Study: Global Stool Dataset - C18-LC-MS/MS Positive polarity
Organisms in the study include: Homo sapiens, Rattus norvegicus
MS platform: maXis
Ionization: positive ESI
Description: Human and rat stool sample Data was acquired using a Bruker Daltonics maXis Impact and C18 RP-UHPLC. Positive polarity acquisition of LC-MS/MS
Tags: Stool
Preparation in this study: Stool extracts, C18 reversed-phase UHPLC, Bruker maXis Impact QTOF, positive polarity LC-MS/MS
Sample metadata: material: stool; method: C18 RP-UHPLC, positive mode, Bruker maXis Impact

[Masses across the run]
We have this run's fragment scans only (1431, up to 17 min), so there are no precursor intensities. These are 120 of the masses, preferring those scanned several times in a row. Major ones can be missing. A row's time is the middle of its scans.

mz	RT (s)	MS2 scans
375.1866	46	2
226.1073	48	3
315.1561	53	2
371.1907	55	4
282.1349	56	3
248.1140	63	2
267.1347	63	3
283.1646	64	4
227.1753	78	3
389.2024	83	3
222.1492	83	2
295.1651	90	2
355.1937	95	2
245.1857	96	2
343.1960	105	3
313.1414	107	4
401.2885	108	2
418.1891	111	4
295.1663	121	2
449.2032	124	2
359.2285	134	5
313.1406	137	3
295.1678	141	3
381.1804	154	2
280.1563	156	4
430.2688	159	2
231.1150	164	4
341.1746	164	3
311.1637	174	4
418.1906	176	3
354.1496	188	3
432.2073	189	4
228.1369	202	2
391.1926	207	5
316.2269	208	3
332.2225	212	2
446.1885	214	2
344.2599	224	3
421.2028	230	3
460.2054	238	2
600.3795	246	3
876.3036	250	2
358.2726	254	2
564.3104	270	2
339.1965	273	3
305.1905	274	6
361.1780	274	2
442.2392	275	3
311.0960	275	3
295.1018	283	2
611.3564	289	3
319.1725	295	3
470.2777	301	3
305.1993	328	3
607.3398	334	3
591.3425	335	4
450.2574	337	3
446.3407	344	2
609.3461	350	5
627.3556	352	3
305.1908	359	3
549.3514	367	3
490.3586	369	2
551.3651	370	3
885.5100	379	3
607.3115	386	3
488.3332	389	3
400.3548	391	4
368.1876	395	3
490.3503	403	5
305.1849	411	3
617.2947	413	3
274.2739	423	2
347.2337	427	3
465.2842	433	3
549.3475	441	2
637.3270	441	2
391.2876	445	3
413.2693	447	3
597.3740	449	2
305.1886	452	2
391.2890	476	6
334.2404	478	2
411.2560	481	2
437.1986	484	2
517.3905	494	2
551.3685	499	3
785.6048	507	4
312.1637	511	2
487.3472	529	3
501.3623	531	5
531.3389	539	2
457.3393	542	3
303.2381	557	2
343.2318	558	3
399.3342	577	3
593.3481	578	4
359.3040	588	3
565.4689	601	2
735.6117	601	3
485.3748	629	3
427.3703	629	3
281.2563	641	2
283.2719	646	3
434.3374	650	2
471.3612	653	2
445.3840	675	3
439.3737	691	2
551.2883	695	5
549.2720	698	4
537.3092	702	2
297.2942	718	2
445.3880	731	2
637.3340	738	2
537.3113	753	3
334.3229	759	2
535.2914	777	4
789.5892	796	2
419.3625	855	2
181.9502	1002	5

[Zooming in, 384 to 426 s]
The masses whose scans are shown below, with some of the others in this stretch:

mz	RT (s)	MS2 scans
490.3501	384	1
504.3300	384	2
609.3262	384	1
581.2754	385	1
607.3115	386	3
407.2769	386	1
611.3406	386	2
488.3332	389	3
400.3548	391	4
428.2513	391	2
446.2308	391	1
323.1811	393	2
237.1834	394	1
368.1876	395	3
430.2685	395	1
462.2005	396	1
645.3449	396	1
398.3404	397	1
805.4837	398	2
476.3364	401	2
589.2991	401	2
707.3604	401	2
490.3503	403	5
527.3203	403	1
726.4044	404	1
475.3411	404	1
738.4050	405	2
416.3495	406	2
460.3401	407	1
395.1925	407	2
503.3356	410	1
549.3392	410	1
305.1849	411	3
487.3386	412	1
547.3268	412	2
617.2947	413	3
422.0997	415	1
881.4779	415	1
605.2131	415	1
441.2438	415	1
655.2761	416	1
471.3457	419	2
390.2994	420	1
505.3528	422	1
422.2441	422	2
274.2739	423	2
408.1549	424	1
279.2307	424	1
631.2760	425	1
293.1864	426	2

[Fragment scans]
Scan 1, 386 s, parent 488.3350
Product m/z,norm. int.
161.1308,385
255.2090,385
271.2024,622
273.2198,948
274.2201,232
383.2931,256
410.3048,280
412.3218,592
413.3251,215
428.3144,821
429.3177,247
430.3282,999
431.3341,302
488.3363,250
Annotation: Mass differences fit C2H4O2 to 428.3144. Tentative composition C29H46NO5+.
Structure candidates for C29H45NO5 [M+H]+, most likely first:
  CC(=O)OC1CCC2(C)C(CCC3C2CCC2(C)C3CC3OC4(OCC(C)CC4=NO)C(C)C32)C1 41%
  other 59%

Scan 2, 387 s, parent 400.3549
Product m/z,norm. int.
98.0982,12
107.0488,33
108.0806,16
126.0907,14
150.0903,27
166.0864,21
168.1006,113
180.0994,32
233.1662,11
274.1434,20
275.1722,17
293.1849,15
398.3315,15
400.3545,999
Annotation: By mass alone: 108.0806 C7H10N+. Formula: undetermined. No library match.

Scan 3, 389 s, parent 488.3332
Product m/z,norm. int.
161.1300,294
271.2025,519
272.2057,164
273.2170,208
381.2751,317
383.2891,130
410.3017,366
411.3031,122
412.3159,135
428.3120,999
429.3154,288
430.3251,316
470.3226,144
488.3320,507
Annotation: Mass differences fit H2O to 470.3226, C2H4O2 to 428.3120. Tentative composition C29H46NO5+. This scan alone may not settle the call.

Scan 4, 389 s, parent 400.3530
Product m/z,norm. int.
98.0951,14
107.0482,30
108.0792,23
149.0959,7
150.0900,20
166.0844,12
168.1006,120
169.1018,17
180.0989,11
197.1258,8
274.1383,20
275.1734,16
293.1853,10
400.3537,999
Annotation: By mass alone: 98.0951 C6H12N+. Tentative formulas, best first: C22H46N3O3+, score 0.10. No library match.

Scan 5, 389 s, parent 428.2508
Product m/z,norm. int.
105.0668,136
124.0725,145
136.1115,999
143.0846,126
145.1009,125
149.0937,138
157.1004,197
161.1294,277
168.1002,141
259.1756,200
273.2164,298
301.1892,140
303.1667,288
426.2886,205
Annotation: By mass alone: 157.1004 C12H13+, 145.1009 C11H13+, 136.1115 C9H14N+. Formula: undetermined. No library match.

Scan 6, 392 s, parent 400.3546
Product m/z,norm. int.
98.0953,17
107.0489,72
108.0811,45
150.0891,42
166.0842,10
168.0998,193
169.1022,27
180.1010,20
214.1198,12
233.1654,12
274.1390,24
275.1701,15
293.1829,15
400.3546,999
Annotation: Tentative composition C27H46NO+. This scan alone may not settle the call.

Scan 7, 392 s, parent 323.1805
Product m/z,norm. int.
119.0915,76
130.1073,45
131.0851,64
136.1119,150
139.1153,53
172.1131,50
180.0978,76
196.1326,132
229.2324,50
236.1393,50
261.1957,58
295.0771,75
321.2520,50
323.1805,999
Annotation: By mass alone: 136.1119 C9H14N+, 131.0851 C10H11+. Formula: undetermined. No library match.

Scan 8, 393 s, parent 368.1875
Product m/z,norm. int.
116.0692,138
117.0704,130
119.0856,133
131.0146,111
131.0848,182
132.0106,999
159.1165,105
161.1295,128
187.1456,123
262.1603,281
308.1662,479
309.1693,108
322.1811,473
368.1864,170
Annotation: Mass differences fit CH2O2 to 322.1811, C2H4O2 to 308.1662. Fragments: 308.1662 C17H26NO2S+, 132.0106 C4H6NO2S+. Likely formula C19H29NO4S ([M+H]+, ion C19H30NO4S+).

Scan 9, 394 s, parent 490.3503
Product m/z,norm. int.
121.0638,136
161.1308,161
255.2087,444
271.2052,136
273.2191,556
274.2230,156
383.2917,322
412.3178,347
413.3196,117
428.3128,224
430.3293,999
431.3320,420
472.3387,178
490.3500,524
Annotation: Assigned product ions: 430.3293 C27H44NO3+, 428.3128 C27H42NO3+, 412.3178 C27H42NO2+, 383.2917 C26H39O2+, 273.2191 C19H29O+, 255.2087 C19H27+. Likely formula C29H47NO5 ([M+H]+, ion C29H48NO5+).
Structure candidates for C29H47NO5 [M+H]+, most likely first:
  CC(=O)OC1CC(CO)CNC12OC1CC3C4CCC5CC(O)CCC5(C)C4CCC3(C)C1C2C (in silico) 15%
  CC(=O)OC1CCC2(C)C(CCC3C2CCC2(C)C3CC3OC4(NCC(CO)CC4O)C(C)C32)C1 (in silico) 3%
  other 82%

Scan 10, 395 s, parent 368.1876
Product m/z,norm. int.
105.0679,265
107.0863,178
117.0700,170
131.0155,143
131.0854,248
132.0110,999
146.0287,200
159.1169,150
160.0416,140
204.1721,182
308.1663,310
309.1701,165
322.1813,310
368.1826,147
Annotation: Mass differences fit CH2O2 to 322.1813, C2H4O2 to 308.1663. Likely formula C19H29NO4S ([M+H]+, ion C19H30NO4S+).

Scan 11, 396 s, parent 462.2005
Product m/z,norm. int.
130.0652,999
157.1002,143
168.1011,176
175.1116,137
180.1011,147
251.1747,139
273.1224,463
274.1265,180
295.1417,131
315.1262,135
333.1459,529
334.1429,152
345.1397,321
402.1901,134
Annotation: Composition C26H28N3O5+; not identified further. This scan alone may not settle the call.

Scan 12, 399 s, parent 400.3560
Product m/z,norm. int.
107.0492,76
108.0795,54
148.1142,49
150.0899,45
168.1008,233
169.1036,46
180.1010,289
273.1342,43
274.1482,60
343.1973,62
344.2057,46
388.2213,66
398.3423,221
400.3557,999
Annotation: Tentative composition C27H46NO+. This scan alone may not settle the call.

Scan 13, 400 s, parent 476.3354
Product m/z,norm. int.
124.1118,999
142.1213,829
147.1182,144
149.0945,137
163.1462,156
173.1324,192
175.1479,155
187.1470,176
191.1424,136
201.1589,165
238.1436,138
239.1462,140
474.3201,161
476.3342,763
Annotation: By mass alone: 173.1324 C13H17+, 124.1118 C8H14N+. Formula: undetermined. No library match.

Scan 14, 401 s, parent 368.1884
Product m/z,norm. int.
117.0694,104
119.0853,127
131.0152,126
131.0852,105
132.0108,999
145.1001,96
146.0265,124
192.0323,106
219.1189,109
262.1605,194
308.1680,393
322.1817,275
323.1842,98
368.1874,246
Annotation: Mass differences fit CH2O2 to 322.1817, C2H4O2 to 308.1680. Fragments: 322.1817 C18H28NO2S+, 308.1680 C17H26NO2S+, 132.0108 C4H6NO2S+. Likely formula C19H29NO4S ([M+H]+, ion C19H30NO4S+).

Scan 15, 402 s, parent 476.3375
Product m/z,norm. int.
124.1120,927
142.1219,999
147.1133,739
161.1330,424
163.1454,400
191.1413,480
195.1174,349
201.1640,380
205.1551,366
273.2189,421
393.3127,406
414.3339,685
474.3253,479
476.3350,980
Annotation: By mass alone: 161.1330 C12H17+, 124.1120 C8H14N+. Formula: undetermined. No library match.

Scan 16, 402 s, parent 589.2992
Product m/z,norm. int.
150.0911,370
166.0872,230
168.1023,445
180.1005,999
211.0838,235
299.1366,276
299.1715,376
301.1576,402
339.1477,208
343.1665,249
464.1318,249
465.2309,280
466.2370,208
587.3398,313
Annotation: Likely formula C33H40N4O6 ([M+H]+, ion C33H41N4O6+). This scan alone may not settle the call.
Structure candidates for C33H40N4O6 [M+H]+, most likely first:
  C=CC1=C(C)C(CC2=NC(=Cc3[nH]c(CC4NC(=O)C(C)=C4CC)c(C)c3CCC(=O)O)C(CCC(=O)O)=C2C)NC1=O 33%
  other 67%

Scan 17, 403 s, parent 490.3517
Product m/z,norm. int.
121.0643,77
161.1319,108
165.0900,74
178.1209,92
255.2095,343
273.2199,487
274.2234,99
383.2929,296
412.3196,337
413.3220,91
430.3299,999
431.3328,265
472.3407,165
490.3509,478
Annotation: Fragment formulas: 472.3407 C29H46NO4+, 430.3299 C27H44NO3+, 412.3196 C27H42NO2+, 383.2929 C26H39O2+, 273.2199 C19H29O+, 255.2095 C19H27+. Likely formula C29H47NO5 ([M+H]+, ion C29H48NO5+). Class: Steroids and steroid derivatives.
Structure candidates for C29H47NO5 [M+H]+, most likely first:
  CC(=O)OC1CC(CO)CNC12OC1CC3C4CCC5CC(O)CCC5(C)C4CCC3(C)C1C2C (in silico) 15%
  CC(=O)OC1CCC2(C)C(CCC3C2CCC2(C)C3CC3OC4(NCC(CO)CC4O)C(C)C32)C1 (in silico) 3%
  other 82%

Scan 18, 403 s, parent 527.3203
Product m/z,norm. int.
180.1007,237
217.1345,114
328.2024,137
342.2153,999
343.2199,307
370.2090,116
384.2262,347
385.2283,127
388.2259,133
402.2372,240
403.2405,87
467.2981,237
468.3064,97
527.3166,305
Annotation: Mass differences fit C2H4O2 to 467.2981. Fragment formulas: 402.2372 C22H32N3O4+, 384.2262 C22H30N3O3+, 342.2153 C20H28N3O2+. Likely formula C29H42N4O5 ([M+H]+, ion C29H43N4O5+).

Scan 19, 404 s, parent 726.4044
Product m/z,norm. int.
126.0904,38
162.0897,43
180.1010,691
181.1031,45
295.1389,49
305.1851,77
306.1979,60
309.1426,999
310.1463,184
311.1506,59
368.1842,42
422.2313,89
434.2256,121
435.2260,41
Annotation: Tentative formulas, best first: C37H60NO13+, score 0.17. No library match.

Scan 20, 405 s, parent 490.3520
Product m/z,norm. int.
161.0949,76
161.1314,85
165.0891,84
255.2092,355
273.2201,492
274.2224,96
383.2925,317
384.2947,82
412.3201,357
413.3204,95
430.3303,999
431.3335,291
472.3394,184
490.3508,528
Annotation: Likely formula C29H47NO5 ([M+H]+, ion C29H48NO5+).
Structure candidates for C29H47NO5 [M+H]+, most likely first:
  CC(=O)OC1CC(CO)CNC12OC1CC3C4CCC5CC(O)CCC5(C)C4CCC3(C)C1C2C (in silico) 15%
  CC(=O)OC1CCC2(C)C(CCC3C2CCC2(C)C3CC3OC4(NCC(CO)CC4O)C(C)C32)C1 (in silico) 3%
  other 82%

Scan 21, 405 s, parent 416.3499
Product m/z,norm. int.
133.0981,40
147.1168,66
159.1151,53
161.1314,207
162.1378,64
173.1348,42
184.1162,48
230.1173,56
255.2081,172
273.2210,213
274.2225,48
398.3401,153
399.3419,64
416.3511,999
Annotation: [M+H]+ of C27H45NO2. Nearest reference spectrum Tomatidine, CC1CCC2(NC1)OC1CC3C4CCC5CC(O)CCC5(C)C4CCC3(C)C1C2C; the fit is partial, so an isomer is as likely.

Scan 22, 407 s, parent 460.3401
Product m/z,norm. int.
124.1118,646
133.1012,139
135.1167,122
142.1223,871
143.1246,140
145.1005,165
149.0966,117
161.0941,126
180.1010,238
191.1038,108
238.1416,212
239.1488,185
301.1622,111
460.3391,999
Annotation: By mass alone: 149.0966 C10H13O+, 145.1005 C11H13+, 135.1167 C10H15+, 133.1012 C10H13+, 124.1118 C8H14N+. Formula: undetermined. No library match.

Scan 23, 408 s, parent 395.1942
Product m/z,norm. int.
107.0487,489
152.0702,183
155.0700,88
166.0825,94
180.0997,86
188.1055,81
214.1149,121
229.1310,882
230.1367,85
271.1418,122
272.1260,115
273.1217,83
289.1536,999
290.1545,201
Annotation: Assigned product ions: 289.1536 C16H21N2O3+, 271.1418 C16H19N2O2+, 152.0702 C8H10NO2+, 107.0487 C7H7O+. Likely formula C23H26N2O4 ([M+H]+, ion C23H27N2O4+).

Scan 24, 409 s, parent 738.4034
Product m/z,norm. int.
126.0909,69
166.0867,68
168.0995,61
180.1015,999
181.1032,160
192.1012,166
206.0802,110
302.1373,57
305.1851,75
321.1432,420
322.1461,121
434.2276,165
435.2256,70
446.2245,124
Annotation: Fragments: 434.2276 C22H32N3O6+, 321.1432 C16H21N2O5+, 192.1012 C11H14NO2+, 180.1015 C10H14NO2+. Tentative composition C39H56N5O9+.

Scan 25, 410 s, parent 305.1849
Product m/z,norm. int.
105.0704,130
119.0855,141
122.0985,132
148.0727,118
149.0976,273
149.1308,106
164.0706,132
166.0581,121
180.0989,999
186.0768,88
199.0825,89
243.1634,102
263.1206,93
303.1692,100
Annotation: Tentative composition C17H25N2O3+. This scan alone may not settle the call. Some main peaks are unassigned, so the spectrum may be mixed.

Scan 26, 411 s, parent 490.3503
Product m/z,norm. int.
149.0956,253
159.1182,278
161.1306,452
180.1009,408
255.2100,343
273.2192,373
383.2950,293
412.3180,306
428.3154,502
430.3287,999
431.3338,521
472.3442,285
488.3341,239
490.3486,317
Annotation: Mass differences fit C2H4O2 to 430.3287. Fragment formulas: 430.3287 C27H44NO3+, 428.3154 C27H42NO3+, 180.1009 C10H14NO2+. Likely formula C29H47NO5 ([M+H]+, ion C29H48NO5+).
Structure candidates for C29H47NO5 [M+H]+, most likely first:
  CC(=O)OC1CC(CO)CNC12OC1CC3C4CCC5CC(O)CCC5(C)C4CCC3(C)C1C2C (in silico) 10%
  CC(=O)OC1CCC2(C)C(CCC3C2CCC2(C)C3CC3OC4(NCC(CO)CC4O)C(C)C32)C1 (in silico) 3%
  other 87%

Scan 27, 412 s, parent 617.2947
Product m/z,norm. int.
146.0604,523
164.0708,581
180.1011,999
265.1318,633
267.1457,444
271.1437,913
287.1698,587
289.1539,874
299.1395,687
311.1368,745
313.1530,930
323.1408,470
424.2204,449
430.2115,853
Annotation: Likely formula C34H40N4O7 ([M+H]+, ion C34H41N4O7+). This scan alone may not settle the call.

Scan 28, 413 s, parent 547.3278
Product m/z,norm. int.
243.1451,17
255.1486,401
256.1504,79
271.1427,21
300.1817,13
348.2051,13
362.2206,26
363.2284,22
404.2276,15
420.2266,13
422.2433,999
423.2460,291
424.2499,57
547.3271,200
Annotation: Likely formula C32H42N4O4 ([M+H]+, ion C32H43N4O4+).

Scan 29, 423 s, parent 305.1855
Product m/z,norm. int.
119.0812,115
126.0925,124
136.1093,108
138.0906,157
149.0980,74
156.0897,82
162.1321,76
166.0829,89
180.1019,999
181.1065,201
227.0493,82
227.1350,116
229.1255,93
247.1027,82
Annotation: Likely formula C17H24N2O3 ([M+H]+, ion C17H25N2O3+). This scan alone may not settle the call.

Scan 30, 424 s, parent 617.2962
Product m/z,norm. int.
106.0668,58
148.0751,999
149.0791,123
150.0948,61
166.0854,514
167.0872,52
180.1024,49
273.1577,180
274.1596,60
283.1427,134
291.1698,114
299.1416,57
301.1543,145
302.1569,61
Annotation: Likely formula C34H40N4O7 ([M+H]+, ion C34H41N4O7+). This scan alone may not settle the call.
Structure candidates for C34H40N4O7 [M+H]+, most likely first:
  CCC1=C(C)C(Cc2[nH]c(C3c4[nH]c(Cc5[nH]c(C=O)c(C)c5CC)c(C)c4C(=O)C3C(=O)O)c(CCC(=O)O)c2C)NC1=O (in silico) 13%
  other 87%

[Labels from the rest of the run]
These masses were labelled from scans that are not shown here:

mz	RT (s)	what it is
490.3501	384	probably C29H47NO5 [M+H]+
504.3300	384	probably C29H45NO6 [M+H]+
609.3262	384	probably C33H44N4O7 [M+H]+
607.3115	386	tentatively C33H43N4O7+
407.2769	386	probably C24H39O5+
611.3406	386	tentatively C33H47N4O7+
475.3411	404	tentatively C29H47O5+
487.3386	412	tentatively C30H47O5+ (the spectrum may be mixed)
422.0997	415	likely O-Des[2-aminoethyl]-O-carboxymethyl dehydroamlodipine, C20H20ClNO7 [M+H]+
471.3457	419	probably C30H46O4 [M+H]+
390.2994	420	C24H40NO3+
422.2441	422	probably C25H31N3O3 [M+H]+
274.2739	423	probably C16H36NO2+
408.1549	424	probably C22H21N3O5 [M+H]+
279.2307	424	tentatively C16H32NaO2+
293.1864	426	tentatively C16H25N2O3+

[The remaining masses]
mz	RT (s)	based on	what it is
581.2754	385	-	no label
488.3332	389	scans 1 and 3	tentatively C29H46NO5+
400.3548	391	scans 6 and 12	tentatively C27H46NO+
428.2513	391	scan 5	no label
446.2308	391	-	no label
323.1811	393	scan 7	no label
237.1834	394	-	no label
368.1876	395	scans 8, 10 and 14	probably C19H29NO4S [M+H]+
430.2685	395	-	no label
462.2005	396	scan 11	probably C26H28N3O5+
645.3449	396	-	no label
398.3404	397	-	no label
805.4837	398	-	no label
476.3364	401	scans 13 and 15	no label
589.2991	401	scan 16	probably C33H40N4O6 [M+H]+
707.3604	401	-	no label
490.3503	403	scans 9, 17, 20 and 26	probably C29H47NO5 [M+H]+
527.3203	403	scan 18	probably C29H42N4O5 [M+H]+
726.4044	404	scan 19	no label
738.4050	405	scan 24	tentatively C39H56N5O9+
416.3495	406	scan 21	tentatively Tomatidine or an isomer, C27H45NO2 [M+H]+
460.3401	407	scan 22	no label
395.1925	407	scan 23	probably C23H26N2O4 [M+H]+
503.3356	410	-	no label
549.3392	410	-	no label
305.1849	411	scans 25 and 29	probably C17H24N2O3 [M+H]+
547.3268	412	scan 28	probably C32H42N4O4 [M+H]+
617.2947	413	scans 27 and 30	probably C34H40N4O7 [M+H]+
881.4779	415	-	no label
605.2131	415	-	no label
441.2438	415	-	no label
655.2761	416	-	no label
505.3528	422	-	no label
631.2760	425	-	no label